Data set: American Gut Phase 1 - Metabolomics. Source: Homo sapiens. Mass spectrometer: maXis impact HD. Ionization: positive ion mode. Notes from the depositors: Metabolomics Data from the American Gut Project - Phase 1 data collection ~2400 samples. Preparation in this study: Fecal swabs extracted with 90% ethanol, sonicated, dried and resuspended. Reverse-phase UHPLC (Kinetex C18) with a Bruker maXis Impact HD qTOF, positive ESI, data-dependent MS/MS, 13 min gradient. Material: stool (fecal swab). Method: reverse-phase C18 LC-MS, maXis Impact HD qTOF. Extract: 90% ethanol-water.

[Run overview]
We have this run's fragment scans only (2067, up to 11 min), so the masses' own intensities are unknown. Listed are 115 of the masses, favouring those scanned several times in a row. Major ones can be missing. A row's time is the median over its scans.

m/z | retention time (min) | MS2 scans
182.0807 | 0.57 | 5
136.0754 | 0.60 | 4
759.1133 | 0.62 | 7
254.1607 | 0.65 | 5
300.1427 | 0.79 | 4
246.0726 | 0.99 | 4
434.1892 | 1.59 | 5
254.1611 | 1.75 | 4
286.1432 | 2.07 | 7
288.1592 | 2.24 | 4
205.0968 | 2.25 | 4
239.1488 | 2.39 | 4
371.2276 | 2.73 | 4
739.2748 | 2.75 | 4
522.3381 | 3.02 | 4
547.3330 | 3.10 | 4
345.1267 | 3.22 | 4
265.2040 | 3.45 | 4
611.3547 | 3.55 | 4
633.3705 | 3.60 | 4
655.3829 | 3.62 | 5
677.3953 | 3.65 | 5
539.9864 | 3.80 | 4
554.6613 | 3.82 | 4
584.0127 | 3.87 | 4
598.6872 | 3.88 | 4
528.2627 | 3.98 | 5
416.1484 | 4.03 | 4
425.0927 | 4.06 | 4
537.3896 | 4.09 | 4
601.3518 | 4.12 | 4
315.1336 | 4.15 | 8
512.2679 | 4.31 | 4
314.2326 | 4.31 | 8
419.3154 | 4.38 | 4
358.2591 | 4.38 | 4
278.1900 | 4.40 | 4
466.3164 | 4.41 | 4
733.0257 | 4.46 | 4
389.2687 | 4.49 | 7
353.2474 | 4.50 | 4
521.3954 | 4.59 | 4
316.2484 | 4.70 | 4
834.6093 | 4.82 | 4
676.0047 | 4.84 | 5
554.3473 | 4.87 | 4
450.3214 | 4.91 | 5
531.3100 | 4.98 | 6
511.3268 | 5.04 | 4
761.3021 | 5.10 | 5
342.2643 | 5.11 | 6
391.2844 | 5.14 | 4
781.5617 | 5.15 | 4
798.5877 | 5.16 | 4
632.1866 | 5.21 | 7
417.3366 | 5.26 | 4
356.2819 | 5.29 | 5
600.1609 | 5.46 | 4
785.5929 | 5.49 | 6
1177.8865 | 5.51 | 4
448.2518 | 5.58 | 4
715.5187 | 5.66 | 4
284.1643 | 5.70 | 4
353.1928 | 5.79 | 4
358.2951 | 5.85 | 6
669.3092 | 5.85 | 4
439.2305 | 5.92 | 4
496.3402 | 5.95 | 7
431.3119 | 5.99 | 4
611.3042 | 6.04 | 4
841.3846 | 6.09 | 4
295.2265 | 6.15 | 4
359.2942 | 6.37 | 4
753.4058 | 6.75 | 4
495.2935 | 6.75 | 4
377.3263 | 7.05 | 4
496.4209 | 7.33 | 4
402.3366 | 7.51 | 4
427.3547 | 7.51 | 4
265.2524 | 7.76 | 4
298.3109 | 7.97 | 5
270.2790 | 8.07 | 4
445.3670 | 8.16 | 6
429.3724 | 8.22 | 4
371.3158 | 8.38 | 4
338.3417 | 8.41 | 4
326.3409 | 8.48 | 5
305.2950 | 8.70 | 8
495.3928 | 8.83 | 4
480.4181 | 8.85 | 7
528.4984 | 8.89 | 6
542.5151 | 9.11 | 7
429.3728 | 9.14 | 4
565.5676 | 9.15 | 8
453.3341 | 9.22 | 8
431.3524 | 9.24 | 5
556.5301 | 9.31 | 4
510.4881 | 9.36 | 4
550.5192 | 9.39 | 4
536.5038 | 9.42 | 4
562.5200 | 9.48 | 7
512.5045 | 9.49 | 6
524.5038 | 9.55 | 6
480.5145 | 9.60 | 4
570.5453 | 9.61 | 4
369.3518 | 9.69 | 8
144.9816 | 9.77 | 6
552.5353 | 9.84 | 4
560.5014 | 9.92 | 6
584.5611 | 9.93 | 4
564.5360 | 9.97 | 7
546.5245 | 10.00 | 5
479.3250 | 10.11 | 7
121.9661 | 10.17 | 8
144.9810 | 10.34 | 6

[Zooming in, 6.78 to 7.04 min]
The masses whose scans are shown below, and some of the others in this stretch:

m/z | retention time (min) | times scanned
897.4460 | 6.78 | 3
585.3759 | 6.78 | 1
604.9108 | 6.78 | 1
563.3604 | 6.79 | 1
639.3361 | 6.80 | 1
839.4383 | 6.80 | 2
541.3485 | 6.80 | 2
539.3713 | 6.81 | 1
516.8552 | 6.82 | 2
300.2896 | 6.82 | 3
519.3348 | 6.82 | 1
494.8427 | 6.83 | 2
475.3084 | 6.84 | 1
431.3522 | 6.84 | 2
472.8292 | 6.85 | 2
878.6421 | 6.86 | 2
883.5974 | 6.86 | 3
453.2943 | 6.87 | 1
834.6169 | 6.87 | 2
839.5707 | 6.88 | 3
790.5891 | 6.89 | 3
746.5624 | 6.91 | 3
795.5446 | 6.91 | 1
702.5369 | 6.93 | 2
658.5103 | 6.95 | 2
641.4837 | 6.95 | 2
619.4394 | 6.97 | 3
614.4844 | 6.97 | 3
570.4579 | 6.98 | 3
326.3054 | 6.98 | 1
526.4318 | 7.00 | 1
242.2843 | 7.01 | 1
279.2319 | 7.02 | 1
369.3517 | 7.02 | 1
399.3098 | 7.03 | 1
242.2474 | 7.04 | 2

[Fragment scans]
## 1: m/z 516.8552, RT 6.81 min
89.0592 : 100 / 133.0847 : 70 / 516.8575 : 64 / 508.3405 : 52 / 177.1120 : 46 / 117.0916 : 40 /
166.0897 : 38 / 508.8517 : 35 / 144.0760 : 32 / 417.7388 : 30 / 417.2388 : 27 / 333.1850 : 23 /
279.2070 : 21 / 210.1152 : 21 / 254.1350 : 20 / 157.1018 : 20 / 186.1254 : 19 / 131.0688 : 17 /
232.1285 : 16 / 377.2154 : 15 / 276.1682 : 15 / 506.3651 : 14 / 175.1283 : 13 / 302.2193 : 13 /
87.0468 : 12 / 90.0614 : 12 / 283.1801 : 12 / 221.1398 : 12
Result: Fragments with one fitting formula: 144.0760 C5H10N3O2+, 89.0592 C4H9O2+. Commonly read as 89.0592 (polyethylene glycol unit), though other structures fit. No formula scored well. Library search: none.

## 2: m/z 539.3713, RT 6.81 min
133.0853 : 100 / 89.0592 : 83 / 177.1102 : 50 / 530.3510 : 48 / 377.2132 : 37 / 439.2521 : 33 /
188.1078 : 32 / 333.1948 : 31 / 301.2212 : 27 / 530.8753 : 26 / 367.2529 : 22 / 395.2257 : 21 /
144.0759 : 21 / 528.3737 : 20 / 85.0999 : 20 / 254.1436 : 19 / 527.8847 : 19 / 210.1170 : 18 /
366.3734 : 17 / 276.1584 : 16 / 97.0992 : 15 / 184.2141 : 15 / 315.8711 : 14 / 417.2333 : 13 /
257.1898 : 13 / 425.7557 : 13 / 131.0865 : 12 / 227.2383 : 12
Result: Fragments with one fitting formula: 144.0759 C5H10N3O2+, 133.0853 C6H13O3+, 89.0592 C4H9O2+. Commonly read as 133.0853 (polyethylene glycol unit), 89.0592 (polyethylene glycol unit), though other structures fit. No formula scored well. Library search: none.

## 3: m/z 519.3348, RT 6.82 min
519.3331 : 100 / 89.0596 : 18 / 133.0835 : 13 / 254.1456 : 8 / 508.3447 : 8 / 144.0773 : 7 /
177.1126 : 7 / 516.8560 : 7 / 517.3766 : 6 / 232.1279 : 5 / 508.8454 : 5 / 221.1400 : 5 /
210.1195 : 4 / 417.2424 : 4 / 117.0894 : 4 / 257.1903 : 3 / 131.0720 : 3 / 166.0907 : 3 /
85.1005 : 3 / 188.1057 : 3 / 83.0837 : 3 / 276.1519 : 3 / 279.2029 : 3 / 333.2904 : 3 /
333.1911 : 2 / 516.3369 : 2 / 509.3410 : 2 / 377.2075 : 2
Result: Fragments with one fitting formula: 89.0596 C4H9O2+, 85.1005 C6H13+. Commonly read as 89.0596 (polyethylene glycol unit), though other structures fit. No formula scored well. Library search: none.

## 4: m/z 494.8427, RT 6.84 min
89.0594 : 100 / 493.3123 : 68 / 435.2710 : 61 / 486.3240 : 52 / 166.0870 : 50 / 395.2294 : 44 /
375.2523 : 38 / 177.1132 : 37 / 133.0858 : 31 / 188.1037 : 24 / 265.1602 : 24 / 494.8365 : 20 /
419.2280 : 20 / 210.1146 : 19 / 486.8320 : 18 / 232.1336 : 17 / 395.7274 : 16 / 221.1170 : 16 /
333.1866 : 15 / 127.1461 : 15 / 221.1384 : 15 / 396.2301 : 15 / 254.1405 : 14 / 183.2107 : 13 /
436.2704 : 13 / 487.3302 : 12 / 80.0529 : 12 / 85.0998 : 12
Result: Fragments with one fitting formula: 133.0858 C6H13O3+, 89.0594 C4H9O2+. Commonly read as 133.0858 (polyethylene glycol unit), 89.0594 (polyethylene glycol unit), though other structures fit. No formula scored well. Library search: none.

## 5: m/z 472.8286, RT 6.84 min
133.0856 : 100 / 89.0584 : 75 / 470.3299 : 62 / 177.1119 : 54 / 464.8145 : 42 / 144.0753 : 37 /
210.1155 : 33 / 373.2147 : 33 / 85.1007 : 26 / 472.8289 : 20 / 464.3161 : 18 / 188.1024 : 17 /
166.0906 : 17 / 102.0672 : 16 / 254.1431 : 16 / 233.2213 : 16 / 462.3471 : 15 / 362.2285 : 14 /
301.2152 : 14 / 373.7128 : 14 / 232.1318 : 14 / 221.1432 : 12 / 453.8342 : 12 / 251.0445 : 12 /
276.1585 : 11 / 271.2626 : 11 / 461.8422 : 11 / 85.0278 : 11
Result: Fragments with one fitting formula: 133.0856 C6H13O3+, 85.1007 C6H13+, 85.0278 C4H5O2+. Commonly read as 133.0856 (polyethylene glycol unit), though other structures fit. No formula scored well. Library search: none.

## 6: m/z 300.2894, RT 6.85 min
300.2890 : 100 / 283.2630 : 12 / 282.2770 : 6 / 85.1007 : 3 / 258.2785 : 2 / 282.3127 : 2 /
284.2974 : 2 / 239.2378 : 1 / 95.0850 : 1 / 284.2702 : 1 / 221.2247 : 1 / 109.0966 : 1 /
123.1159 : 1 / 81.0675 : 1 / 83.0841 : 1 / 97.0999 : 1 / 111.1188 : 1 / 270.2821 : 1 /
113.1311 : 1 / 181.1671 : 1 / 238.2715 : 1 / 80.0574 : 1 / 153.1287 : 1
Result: Likely Palmitoylethanolamide, CCCCCCCCCCCCCCCC(=O)NCCO or a close isomer (C18H37NO2, [M+H]+). Estimated probability 0.73. Likely class: Organonitrogen compounds.
Peaks: 85.1007 C6H13+; 95.0850 C7H11+; 97.0999 C7H13+; 113.1311 C8H17+ loss of C10H21NO2; 123.1159 C9H15+; 221.2247 C16H29+; 258.2785 C16H36NO+ loss of C2H2O; 282.2770 C18H36NO+ loss of H2O; 283.2630 C18H35O2+ loss of NH3; 300.2890 C18H38NO2+ precursor

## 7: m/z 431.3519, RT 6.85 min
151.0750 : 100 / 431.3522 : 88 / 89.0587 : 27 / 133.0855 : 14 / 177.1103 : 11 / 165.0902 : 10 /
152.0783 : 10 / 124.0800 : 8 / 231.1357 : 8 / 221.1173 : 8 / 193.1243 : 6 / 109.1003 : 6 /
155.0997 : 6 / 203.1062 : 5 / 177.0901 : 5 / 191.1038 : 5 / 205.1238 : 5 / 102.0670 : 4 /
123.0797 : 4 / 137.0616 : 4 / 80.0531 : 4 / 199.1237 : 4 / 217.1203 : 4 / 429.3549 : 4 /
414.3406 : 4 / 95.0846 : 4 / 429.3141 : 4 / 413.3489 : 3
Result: Composition C28H47O3+; not identified further. Estimated probability 0.93.
Peaks: 109.1003 C8H13+; 123.0797 C8H11O+; 151.0750 C9H11O2+; 165.0902 C10H13O2+; 177.0901 C11H13O2+; 203.1062 C13H15O2+; 221.1173 C13H17O3+; 431.3522 C28H47O3+ precursor

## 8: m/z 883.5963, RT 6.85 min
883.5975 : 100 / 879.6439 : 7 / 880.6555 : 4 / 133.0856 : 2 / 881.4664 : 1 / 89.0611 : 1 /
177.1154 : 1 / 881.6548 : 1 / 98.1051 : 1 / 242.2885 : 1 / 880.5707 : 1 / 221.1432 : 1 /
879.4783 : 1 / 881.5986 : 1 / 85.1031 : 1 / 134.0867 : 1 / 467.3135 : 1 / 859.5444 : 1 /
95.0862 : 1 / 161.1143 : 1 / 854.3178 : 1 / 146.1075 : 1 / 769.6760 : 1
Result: Best ion formula, uncertain: C43H88NaO16+. This ion alone may not settle the call.

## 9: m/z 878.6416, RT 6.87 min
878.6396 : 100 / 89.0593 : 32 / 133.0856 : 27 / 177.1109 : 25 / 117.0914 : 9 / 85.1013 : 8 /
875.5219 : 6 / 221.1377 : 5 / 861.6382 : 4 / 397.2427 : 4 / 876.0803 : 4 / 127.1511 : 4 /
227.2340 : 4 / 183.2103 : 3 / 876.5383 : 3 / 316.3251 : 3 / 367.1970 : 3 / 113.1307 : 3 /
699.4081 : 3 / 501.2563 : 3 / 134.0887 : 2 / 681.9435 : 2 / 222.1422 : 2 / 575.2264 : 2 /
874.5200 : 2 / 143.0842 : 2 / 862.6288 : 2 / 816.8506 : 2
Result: Likely formula C43H88O16 ([M+NH4]+, ion C43H92NO16+). Estimated probability 0.74.
Candidates for C43H88O16 [M+NH4]+, with the chance of each: CCCCCCCCCCCCCOCCOCCOCCOCCOCCOCCOCCOCCOCCOCCOCCOCCOCCOCCOCCO: 45%; CC(C)CCCCCCCCCCOCCOCCOCCOCCOCCOCCOCCOCCOCCOCCOCCOCCOCCOCCOCCO: 4%; not listed: 51%
Peaks: 85.1013 C6H13+; 89.0593 C4H9O2+; 117.0914 C6H13O2+; 133.0856 C6H13O3+; 143.0842 C11H11+; 177.1109 C8H17O4+; 183.2103 C13H27+; 221.1377 C10H21O5+; 397.2427 C18H37O9+; 878.6396 C43H92NO16+ precursor

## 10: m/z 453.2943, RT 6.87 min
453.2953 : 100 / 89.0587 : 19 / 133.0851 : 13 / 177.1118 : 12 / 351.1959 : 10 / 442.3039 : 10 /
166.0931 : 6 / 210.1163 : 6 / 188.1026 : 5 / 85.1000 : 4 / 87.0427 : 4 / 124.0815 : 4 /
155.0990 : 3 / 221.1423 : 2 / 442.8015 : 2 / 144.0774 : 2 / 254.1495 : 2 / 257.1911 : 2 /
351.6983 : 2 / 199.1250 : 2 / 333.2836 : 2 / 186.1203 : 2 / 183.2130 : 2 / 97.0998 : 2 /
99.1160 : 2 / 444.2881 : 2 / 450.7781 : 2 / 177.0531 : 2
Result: Fragments with one fitting formula: 133.0851 C6H13O3+, 99.1160 C7H15+. Commonly read as 133.0851 (polyethylene glycol unit), though other structures fit. No formula scored well. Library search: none.

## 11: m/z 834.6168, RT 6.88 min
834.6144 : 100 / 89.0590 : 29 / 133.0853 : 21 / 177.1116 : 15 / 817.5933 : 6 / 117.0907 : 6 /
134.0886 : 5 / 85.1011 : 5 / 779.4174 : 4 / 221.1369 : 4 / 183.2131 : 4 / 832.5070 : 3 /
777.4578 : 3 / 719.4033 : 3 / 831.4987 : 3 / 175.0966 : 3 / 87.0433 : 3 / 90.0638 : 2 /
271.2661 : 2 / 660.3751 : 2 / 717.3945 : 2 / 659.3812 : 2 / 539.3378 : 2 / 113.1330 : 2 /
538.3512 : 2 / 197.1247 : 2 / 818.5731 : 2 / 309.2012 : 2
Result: Best ion formula, uncertain: C41H88NO15+. Estimated probability 0.68.
Candidates for C41H84O15 [M+NH4]+, with the chance of each: CCCCCCCCCCCCCOCCOCCOCCOCCOCCOCCOCCOCCOCCOCCOCCOCCOCCOCCO: 32%; CC(C)CCCCCCCCCCOCCOCCOCCOCCOCCOCCOCCOCCOCCOCCOCCOCCOCCOCCO: 5%; not listed: 63%
Peaks: 85.1011 C6H13+; 87.0433 C4H7O2+; 89.0590 C4H9O2+; 113.1330 C8H17+; 117.0907 C6H13O2+; 133.0853 C6H13O3+; 175.0966 C8H15O4+; 177.1116 C8H17O4+; 221.1369 C10H21O5+; 834.6144 C41H88NO15+ precursor

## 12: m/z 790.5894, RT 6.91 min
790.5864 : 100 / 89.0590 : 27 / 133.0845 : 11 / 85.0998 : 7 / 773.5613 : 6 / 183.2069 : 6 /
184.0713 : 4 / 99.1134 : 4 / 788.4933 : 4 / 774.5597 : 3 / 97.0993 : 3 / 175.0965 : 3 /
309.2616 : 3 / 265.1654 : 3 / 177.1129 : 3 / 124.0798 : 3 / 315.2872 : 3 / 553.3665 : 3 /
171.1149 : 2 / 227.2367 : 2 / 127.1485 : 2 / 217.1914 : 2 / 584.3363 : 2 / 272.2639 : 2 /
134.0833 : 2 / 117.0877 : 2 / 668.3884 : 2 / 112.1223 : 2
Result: Likely formula C39H80O14 ([M+NH4]+, ion C39H84NO14+). Estimated probability 0.74. Likely class: Organooxygen compounds.
Candidates for C39H80O14 [M+NH4]+, with the chance of each: CCCCCCCCCCCCCOCCOCCOCCOCCOCCOCCOCCOCCOCCOCCOCCOCCOCCO: 39%; not listed: 61%
Peaks: 89.0590 C4H9O2+; 127.1485 C9H19+; 133.0845 C6H13O3+; 175.0965 C8H15O4+; 227.2367 C15H31O+; 265.1654 C15H23NO3+•; 315.2872 C19H39O3+; 773.5613 C39H81O14+ loss of NH3; 790.5864 C39H84NO14+ precursor

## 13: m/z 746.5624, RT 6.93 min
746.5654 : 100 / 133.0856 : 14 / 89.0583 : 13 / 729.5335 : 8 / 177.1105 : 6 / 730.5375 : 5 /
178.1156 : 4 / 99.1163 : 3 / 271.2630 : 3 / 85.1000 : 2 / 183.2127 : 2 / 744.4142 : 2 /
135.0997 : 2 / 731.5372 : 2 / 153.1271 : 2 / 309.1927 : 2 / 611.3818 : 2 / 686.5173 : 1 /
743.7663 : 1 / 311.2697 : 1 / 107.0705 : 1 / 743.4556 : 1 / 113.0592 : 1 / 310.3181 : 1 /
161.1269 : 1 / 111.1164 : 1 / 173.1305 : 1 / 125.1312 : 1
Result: Precursor loses NH3 to 729.5335. Fragments with one fitting formula: 153.1271 C10H17O+, 133.0856 C6H13O3+, 113.0592 C6H9O2+, 111.1164 C8H15+, 99.1163 C7H15+. Commonly read as 133.0856 (polyethylene glycol unit), though other structures fit. No formula scored well. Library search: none.

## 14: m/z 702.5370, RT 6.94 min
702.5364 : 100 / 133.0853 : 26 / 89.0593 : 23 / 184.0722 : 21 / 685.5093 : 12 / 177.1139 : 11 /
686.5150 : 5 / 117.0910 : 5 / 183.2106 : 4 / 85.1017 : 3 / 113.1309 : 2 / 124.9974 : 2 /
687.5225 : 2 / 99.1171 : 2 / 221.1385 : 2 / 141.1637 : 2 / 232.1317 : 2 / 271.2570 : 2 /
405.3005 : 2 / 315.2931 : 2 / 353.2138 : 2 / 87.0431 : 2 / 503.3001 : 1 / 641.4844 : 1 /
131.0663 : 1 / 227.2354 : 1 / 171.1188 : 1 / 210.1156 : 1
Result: Precursor loses NH3 to 685.5093. Fragments with one fitting formula: 141.1637 C10H21+, 133.0853 C6H13O3+, 117.0910 C6H13O2+, 89.0593 C4H9O2+. Commonly read as 133.0853 (polyethylene glycol unit), 89.0593 (polyethylene glycol unit), though other structures fit. No formula scored well. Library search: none.

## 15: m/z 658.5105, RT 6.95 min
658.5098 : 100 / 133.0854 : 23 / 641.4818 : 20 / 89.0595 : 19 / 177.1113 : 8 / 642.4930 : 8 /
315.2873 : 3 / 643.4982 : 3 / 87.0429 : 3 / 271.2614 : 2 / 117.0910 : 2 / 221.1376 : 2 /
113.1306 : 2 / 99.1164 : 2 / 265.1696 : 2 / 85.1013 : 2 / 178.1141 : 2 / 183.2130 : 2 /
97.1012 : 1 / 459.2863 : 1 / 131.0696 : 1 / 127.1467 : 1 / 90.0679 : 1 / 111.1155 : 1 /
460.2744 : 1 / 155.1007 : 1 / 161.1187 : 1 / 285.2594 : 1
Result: [M+NH4]+ of C33H68O11; a weak lead is C13-Alcohol-10-ethoxylate, CCCCCCCCCCCCCOCCOCCOCCOCCOCCOCCOCCOCCOCCOCCO or something close to it. Estimated probability 0.52. Likely class: Organooxygen compounds.
Candidates for C33H68O11 [M+NH4]+, with the chance of each: C13-Alcohol-10-ethoxylate, CCCCCCCCCCCCCOCCOCCOCCOCCOCCOCCOCCOCCOCCOCCO: 40%; CC(C)CCCCCCCCCCOCCOCCOCCOCCOCCOCCOCCOCCOCCOCCO: 7%; not listed: 53%
Peaks: 85.1013 C6H13+; 87.0429 C4H7O2+; 89.0595 C4H9O2+; 97.1012 C7H13+; 99.1164 C7H15+; 111.1155 C8H15+; 117.0910 C6H13O2+; 127.1467 C9H19+; 131.0696 C6H11O3+; 133.0854 C6H13O3+; 177.1113 C8H17O4+; 221.1376 C10H21O5+; 271.2614 C17H35O2+; 315.2873 C19H39O3+; 460.2744 C19H42NO11+ loss of C14H30; 641.4818 C33H69O11+ loss of NH3; 658.5098 C33H72NO11+ precursor

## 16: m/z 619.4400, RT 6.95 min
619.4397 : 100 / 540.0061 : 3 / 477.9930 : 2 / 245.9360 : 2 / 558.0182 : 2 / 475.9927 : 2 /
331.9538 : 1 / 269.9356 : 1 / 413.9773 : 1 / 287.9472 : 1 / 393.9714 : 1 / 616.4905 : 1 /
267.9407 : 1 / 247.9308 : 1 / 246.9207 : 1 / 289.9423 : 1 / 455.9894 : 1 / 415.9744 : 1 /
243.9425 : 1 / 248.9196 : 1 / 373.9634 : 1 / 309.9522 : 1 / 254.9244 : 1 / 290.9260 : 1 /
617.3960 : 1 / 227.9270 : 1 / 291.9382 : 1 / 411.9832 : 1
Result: Best ion formula, uncertain: C31H64NaO10+. This ion alone may not settle the call.

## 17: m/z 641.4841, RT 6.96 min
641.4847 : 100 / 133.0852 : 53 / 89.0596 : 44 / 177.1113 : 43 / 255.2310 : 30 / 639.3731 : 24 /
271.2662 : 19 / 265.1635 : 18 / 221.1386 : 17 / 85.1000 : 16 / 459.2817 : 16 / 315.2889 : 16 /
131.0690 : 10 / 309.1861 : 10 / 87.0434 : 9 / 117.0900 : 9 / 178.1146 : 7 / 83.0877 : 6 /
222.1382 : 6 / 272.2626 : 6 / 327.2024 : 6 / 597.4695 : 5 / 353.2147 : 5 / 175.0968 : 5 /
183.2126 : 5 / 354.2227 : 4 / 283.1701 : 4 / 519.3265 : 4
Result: Elutes with scan 15, and together they fit one molecule, C33H68O11, as [M+NH4]+ there and [M+H]+ here. The ion is then C33H69O11+.
Candidates for C33H68O11 [M+H]+, with the chance of each: C13-Alcohol-10-ethoxylate, CCCCCCCCCCCCCOCCOCCOCCOCCOCCOCCOCCOCCOCCOCCO: 17%; CCCCCCCCCCOCC(C)OCC(C)OCC(C)OCCOCCOCCOCCOCCOCCOCCO: 4%; not listed: 79%
Peaks: 85.1000 C6H13+; 87.0434 C4H7O2+; 89.0596 C4H9O2+; 117.0900 C6H13O2+; 131.0690 C6H11O3+; 133.0852 C6H13O3+; 177.1113 C8H17O4+; 255.2310 C16H31O2+; 265.1635 C12H25O6+; 315.2889 C19H39O3+; 353.2147 C16H33O8+; 641.4847 C33H69O11+ precursor

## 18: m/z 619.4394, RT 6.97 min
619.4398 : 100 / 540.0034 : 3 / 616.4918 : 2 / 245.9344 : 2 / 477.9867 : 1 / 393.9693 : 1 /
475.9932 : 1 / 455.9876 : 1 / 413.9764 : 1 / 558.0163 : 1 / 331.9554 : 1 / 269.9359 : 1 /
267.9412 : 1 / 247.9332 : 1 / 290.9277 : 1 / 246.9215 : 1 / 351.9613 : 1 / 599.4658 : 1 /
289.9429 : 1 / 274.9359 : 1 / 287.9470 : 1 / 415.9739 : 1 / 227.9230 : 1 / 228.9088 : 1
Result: Best ion formula, uncertain: C31H64NaO10+. This ion alone may not settle the call.

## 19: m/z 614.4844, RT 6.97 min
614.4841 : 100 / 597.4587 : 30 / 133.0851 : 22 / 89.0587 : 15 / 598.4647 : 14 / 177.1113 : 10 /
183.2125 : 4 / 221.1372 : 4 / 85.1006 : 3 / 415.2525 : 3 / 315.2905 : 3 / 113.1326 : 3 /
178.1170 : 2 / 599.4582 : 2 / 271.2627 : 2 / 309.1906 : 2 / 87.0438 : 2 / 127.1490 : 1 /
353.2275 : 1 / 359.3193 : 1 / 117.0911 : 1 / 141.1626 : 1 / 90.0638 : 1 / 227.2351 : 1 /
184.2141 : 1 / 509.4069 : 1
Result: Composition C31H68NO10+; not identified further. Estimated probability 0.98. Likely class: Organooxygen compounds.
Peaks: 85.1006 C6H13+; 87.0438 C4H7O2+; 89.0587 C4H9O2+; 113.1326 C8H17+; 117.0911 C6H13O2+; 133.0851 C6H13O3+; 177.1113 C8H17O4+; 221.1372 C10H21O5+; 271.2627 C17H35O2+; 309.1906 C14H29O7+; 415.2525 C18H39O10+ loss of C13H29N; 614.4841 C31H68NO10+ precursor

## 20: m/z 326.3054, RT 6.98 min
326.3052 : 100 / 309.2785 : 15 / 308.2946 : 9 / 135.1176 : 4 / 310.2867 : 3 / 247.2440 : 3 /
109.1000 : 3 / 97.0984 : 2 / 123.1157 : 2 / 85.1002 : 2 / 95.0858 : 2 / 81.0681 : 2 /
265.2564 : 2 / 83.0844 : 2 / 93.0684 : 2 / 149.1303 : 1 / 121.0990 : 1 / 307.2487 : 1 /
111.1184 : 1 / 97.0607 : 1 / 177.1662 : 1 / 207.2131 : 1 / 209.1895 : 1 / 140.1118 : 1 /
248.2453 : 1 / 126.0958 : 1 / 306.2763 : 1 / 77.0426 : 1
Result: A weak lead: NAE 18:1, C20H39NO2, [M+H]+. This scan alone may not settle the call. Estimated probability 0.54.
Peaks: 83.0844 C6H11+; 85.1002 C6H13+; 95.0858 C7H11+; 109.1000 C8H13+; 123.1157 C9H15+; 209.1895 C14H25O+ loss of C6H15NO; 308.2946 C20H38NO+ loss of H2O; 309.2785 C20H37O2+ loss of NH3; 326.3052 C20H40NO2+ precursor

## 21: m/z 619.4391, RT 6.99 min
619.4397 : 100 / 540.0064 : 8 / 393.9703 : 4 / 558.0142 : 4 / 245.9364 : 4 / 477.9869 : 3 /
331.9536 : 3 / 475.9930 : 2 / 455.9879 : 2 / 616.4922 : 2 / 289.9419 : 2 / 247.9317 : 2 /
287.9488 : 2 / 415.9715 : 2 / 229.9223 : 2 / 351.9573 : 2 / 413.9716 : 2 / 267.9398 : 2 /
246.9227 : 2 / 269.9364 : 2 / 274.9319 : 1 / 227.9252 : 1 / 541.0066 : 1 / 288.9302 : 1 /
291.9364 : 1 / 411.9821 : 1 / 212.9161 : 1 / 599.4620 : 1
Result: Best ion formula, uncertain: C31H64NaO10+. This ion alone may not settle the call.

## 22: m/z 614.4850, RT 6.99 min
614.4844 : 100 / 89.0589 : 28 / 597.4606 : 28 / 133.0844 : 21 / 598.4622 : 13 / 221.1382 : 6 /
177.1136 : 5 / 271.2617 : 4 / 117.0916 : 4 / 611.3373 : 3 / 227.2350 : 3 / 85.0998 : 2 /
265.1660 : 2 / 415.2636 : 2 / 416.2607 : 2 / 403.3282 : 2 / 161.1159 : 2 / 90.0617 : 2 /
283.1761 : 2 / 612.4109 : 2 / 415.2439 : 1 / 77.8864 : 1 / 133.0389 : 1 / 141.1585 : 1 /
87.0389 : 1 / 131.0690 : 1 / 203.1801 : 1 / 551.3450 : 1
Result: Composition C31H68NO10+; not identified further. This scan alone may not settle the call.

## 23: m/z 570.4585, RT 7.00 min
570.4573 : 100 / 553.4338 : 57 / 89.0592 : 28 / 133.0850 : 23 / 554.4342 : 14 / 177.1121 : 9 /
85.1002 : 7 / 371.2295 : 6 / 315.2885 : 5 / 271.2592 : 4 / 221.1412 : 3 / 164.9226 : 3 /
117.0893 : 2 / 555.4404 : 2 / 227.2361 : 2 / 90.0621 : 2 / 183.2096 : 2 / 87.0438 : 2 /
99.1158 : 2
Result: Likely formula C29H60O9 ([M+NH4]+, ion C29H64NO9+).

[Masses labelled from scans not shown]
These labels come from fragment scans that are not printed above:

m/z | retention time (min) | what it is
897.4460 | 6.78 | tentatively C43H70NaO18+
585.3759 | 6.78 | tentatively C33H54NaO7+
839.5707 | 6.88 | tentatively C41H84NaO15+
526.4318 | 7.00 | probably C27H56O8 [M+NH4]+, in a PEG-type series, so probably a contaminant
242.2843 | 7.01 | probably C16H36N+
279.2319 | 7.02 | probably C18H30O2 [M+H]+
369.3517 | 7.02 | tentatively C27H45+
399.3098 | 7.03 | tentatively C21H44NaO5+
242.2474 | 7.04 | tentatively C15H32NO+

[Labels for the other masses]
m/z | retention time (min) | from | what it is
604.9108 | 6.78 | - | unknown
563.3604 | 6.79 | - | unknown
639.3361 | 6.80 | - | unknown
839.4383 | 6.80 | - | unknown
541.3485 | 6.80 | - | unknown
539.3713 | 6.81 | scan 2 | unknown
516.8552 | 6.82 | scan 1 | unknown
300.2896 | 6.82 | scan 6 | likely Palmitoylethanolamide or an isomer, C18H37NO2 [M+H]+
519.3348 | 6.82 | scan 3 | unknown
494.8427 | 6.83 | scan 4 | unknown
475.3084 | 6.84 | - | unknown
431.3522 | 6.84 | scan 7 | C28H47O3+
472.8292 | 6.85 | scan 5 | unknown
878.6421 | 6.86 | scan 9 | probably C43H88O16 [M+NH4]+, in a PEG-type series, so probably a contaminant
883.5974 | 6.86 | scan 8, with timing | probably [M+Na]+ of the molecule that gives 878.6421 (C43H88O16), in a PEG-type series, so probably a contaminant
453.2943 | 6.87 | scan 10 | unknown
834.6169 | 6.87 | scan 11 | tentatively C41H88NO15+, in a PEG-type series, so probably a contaminant
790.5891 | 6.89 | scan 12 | probably C39H80O14 [M+NH4]+, in a PEG-type series, so probably a contaminant
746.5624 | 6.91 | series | likely an ethoxylated polymer, one of a series with steps of C2H4O
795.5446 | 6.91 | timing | probably [M+Na]+ of the molecule that gives 790.5891 (C39H80O14), in a PEG-type series, so probably a contaminant
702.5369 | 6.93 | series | likely an ethoxylated polymer, one of a series with steps of C2H4O
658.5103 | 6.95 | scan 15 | tentatively C13-Alcohol-10-ethoxylate or an isomer, C33H68O11 [M+NH4]+, usually a lab contaminant
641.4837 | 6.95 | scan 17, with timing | probably [M+H]+ of the molecule that gives 658.5103 (tentatively C13-Alcohol-10-ethoxylate or an isomer), usually a lab contaminant
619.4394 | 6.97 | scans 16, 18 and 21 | tentatively C31H64NaO10+
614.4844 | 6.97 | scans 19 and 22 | C31H68NO10+, in a PEG-type series, so probably a contaminant
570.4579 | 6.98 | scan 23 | probably C29H60O9 [M+NH4]+, in a PEG-type series, so probably a contaminant
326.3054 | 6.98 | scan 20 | tentatively NAE 18:1, C20H39NO2 [M+H]+

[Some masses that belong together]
- At 6.86 min, 2 masses probably come from one molecule, C43H88O16, in a PEG-type series, so probably a contaminant: 878.6421 [M+NH4]+ and 883.5974 [M+Na]+.
- At 6.89 min, 2 masses probably come from one molecule, C39H80O14, in a PEG-type series, so probably a contaminant: 790.5891 [M+NH4]+ and 795.5446 [M+Na]+.
- At 6.95 min, 2 masses probably come from one molecule, tentatively C13-Alcohol-10-ethoxylate or an isomer (C33H68O11), usually a lab contaminant: 658.5103 [M+NH4]+ and 641.4837 [M+H]+.